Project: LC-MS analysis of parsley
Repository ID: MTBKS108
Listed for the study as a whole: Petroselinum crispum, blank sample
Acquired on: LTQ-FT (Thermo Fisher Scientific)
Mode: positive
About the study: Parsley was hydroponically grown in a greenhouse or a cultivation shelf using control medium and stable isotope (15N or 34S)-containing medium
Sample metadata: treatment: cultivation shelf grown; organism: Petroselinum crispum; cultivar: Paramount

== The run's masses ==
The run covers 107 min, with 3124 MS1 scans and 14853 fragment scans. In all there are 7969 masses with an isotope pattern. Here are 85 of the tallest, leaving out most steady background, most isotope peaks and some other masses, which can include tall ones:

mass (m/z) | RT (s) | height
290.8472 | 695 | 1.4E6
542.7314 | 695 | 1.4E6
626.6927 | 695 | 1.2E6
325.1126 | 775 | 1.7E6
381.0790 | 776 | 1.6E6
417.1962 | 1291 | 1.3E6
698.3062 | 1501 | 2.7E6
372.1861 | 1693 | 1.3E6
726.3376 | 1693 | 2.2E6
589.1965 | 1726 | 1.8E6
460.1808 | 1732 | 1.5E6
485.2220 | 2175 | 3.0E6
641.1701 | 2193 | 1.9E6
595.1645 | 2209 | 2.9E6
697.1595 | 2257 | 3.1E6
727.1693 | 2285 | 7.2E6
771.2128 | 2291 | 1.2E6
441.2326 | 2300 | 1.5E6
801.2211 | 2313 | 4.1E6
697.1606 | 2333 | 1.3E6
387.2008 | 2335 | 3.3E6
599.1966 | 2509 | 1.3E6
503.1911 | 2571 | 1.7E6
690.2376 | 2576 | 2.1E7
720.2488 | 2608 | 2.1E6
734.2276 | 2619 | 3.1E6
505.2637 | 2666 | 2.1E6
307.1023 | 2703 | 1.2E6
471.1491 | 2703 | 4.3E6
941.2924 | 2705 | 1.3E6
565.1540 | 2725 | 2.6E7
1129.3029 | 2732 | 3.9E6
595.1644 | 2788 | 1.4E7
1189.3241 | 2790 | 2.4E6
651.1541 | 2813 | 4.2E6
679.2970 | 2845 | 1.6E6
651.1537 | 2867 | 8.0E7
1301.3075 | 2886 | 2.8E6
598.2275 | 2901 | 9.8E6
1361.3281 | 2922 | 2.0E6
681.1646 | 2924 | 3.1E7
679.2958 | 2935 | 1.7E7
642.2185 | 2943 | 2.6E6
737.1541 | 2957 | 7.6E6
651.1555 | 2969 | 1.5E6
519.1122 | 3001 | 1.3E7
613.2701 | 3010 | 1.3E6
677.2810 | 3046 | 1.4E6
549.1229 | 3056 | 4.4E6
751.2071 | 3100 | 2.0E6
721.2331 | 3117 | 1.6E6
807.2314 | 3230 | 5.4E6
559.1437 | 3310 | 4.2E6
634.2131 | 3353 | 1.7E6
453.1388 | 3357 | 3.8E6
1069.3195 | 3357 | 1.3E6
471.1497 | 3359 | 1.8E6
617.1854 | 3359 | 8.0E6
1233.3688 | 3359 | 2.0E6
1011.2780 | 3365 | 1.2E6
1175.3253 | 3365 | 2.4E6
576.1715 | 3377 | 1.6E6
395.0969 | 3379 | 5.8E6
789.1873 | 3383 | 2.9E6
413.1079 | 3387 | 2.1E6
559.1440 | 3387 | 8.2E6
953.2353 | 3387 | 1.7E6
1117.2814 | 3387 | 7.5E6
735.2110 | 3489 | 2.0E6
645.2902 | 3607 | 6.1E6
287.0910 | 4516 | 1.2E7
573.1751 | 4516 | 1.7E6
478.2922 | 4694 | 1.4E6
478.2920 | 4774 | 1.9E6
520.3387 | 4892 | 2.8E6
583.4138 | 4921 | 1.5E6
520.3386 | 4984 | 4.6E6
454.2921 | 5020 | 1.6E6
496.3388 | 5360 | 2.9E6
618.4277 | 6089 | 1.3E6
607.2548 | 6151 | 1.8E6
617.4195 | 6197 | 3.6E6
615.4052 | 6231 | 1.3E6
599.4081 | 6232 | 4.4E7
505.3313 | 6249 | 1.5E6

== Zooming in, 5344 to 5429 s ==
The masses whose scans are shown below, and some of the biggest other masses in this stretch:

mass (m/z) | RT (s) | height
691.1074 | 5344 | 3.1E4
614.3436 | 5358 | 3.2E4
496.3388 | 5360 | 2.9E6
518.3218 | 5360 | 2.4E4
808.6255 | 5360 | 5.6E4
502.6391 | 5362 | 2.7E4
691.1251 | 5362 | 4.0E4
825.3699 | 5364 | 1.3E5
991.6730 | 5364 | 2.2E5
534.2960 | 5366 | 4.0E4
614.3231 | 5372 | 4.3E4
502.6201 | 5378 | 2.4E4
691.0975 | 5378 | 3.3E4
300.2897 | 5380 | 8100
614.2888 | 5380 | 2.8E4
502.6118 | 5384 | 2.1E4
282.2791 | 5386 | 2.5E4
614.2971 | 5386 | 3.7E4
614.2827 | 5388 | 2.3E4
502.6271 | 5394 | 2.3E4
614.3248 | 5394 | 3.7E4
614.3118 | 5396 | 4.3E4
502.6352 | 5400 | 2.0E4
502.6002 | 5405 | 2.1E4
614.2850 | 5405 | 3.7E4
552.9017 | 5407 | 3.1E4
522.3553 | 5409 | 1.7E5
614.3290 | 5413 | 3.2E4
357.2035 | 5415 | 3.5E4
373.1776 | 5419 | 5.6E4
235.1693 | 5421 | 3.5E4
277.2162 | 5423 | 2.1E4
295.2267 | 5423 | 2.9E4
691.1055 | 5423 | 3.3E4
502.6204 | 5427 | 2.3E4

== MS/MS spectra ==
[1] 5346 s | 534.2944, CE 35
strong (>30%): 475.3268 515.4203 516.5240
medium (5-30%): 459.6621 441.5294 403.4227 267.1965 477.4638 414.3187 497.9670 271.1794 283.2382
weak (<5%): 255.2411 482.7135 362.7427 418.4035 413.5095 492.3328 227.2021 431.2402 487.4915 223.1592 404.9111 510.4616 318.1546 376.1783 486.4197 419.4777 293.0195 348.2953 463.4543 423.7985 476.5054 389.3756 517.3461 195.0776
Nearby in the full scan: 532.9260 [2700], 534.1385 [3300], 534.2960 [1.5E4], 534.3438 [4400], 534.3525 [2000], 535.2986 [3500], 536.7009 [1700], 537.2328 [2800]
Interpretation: Ion formula probably C24H50KNO7P+. This ion alone may not settle the call. Some main peaks are unassigned, so the spectrum may be mixed.

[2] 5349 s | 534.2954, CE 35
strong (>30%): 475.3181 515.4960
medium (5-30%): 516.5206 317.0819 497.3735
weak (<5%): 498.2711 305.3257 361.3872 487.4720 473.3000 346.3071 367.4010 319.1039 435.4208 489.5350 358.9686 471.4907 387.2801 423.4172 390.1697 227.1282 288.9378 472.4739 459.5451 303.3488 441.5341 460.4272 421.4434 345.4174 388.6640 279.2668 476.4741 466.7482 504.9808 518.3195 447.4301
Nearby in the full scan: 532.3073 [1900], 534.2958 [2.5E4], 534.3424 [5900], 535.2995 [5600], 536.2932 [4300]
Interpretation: Ion formula probably C24H50KNO7P+. This ion alone may not settle the call. Some main peaks are unassigned, so the spectrum may be mixed.

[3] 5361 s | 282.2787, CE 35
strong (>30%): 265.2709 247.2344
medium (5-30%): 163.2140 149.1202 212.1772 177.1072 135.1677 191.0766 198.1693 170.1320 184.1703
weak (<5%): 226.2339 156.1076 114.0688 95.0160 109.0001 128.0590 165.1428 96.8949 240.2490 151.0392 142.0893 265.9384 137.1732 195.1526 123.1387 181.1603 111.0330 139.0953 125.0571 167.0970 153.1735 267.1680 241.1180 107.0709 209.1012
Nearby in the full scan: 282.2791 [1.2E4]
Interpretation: Ion formula probably C18H36NO+. Some main peaks are unassigned, so the spectrum may be mixed.

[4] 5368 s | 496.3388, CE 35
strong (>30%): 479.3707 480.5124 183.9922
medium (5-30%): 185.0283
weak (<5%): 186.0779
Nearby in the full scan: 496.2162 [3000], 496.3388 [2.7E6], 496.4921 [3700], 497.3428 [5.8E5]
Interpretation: This mass peaks at the same time as that of scan 1, and the two masses fit one molecule, C24H50NO7P, as [M+K]+ there and [M+H]+ here. That would make the ion C24H51NO7P+.

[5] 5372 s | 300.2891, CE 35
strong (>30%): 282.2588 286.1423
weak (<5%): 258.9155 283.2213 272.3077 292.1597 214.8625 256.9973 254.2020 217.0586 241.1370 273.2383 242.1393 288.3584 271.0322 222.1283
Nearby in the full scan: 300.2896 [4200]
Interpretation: Ion formula probably C18H38NO2+. Some main peaks are unassigned, so the spectrum may be mixed.

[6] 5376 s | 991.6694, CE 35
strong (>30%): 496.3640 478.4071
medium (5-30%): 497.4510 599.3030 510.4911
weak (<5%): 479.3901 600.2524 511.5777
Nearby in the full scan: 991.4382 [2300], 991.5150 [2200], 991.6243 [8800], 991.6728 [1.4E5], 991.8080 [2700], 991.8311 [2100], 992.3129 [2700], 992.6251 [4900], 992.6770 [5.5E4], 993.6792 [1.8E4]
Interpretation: Ion formula probably C48H101N2O14P2+. This ion alone may not settle the call.
Peaks:
- 496.3640 C28H50NO6+

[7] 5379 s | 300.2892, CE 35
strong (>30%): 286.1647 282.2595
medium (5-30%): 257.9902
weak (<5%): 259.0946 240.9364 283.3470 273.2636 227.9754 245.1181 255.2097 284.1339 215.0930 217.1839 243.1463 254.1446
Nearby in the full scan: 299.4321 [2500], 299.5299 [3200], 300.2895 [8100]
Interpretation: Ion formula probably C18H38NO2+. Some main peaks are unassigned, so the spectrum may be mixed.

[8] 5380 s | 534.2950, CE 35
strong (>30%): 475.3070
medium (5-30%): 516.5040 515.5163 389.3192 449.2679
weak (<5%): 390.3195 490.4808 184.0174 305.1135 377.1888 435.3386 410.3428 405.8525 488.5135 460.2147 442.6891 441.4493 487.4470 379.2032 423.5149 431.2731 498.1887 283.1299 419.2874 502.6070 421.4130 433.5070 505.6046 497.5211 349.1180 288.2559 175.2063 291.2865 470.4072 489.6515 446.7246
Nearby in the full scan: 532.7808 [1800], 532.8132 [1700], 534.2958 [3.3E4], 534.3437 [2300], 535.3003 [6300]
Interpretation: Ion formula probably C24H50KNO7P+. This ion alone may not settle the call.

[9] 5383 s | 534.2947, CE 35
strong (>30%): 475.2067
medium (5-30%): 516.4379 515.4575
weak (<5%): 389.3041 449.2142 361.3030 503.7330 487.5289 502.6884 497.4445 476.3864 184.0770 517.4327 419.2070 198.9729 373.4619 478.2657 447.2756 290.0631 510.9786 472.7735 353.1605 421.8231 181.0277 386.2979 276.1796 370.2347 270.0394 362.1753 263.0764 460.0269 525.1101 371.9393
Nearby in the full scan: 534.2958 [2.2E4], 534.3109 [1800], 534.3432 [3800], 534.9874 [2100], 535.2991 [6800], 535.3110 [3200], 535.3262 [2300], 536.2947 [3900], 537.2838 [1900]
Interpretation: Ion formula probably C24H50KNO7P+. This ion alone may not settle the call.

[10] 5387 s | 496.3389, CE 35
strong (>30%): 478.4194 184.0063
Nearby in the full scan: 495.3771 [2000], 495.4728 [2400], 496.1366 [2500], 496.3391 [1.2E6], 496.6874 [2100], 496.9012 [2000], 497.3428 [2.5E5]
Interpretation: This mass peaks at the same time as that of scan 1, and together they fit one molecule, C24H50NO7P, as [M+K]+ there and [M+H]+ here. The ion is then C24H51NO7P+.

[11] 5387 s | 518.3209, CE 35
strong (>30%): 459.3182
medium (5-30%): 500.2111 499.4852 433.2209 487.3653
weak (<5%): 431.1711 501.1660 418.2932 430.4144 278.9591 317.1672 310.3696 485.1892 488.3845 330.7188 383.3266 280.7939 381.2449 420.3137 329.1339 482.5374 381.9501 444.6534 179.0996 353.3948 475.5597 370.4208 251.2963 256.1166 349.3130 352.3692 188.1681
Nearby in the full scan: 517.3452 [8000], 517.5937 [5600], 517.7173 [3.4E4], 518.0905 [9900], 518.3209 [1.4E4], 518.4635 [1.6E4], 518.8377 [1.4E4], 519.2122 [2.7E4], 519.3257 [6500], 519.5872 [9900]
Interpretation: This mass peaks at the same time as that of scan 1, and together they fit one molecule, C24H50NO7P, as [M+K]+ there and [M+Na]+ here. So this ion is probably C24H50NNaO7P+.

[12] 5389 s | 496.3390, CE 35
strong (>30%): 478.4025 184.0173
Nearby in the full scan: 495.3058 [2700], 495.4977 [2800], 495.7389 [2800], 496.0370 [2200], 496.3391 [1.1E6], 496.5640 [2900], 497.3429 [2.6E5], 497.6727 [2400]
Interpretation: This mass peaks at the same time as that of scan 1, and the two masses fit one molecule, C24H50NO7P, as [M+K]+ there and [M+H]+ here. So this ion is probably C24H51NO7P+.

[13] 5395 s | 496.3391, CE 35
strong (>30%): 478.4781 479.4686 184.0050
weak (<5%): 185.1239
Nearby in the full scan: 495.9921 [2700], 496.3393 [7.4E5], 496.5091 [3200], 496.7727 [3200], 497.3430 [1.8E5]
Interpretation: This mass peaks at the same time as that of scan 1, and together they fit one molecule, C24H50NO7P, as [M+K]+ there and [M+H]+ here. The ion is then C24H51NO7P+.

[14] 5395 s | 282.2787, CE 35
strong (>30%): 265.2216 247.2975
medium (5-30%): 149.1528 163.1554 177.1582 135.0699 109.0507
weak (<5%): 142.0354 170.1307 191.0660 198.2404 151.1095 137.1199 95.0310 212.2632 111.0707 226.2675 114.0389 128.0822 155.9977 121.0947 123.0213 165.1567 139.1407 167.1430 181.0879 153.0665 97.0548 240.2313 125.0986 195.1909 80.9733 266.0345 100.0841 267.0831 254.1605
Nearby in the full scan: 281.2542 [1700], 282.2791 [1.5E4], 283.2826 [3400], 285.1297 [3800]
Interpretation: Ion formula probably C18H36NO+. This ion alone may not settle the call. Some main peaks are unassigned, so the spectrum may be mixed.

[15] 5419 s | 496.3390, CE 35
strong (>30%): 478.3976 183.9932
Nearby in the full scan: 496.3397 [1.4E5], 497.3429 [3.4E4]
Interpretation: This mass peaks at the same time as that of scan 1, and the two masses fit one molecule, C24H50NO7P, as [M+K]+ there and [M+H]+ here. So this ion is probably C24H51NO7P+.

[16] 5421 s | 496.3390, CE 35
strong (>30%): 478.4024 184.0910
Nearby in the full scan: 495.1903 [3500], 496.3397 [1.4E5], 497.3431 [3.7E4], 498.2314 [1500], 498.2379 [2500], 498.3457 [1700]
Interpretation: This mass peaks at the same time as that of scan 1, and together they fit one molecule, C24H50NO7P, as [M+K]+ there and [M+H]+ here. The ion is then C24H51NO7P+.

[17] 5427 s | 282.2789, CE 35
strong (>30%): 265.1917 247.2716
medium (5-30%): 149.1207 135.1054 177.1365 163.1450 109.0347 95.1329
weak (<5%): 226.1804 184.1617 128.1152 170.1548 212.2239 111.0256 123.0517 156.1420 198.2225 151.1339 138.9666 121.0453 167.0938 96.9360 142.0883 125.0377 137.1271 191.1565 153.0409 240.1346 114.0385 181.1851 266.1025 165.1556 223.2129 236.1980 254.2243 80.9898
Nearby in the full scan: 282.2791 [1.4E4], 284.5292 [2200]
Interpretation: Ion formula probably C18H36NO+. Some main peaks are unassigned, so the spectrum may be mixed.

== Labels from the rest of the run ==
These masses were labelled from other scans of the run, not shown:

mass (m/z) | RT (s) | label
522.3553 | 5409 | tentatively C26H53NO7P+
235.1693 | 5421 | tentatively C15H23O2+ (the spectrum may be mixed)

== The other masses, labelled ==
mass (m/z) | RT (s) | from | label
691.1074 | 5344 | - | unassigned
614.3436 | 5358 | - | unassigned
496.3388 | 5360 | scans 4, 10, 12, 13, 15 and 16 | tentatively C24H51NO7P+ (the spectrum may be mixed), which with 518.3218 and 534.2960 fits [M+H]+ of C24H50NO7P
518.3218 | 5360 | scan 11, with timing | probably [M+Na]+ of the molecule that gives 496.3388 (tentatively C24H50NO7P)
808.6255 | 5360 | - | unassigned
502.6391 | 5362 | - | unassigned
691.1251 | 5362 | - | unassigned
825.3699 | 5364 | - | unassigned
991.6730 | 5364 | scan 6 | tentatively C48H101N2O14P2+
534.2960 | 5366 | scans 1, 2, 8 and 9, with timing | probably [M+K]+ of the molecule that gives 496.3388 (tentatively C24H50NO7P)
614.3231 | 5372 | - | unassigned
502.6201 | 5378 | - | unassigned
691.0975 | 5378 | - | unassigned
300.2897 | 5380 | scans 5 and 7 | tentatively C18H38NO2+ (the spectrum may be mixed)
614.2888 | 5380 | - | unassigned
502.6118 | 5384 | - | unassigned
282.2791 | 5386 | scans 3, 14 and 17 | tentatively C18H36NO+ (the spectrum may be mixed)
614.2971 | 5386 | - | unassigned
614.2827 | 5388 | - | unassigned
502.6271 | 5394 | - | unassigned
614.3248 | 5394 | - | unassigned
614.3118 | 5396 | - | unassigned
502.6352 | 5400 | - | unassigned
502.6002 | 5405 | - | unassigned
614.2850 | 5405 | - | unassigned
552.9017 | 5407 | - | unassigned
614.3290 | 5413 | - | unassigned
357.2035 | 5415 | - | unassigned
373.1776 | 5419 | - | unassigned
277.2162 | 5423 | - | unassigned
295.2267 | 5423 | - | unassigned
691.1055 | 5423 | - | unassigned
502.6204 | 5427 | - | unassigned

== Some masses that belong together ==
- At 5360 s, 3 masses probably come from one molecule, C24H50NO7P: 496.3388 [M+H]+, 518.3218 [M+Na]+ and 534.2960 [M+K]+.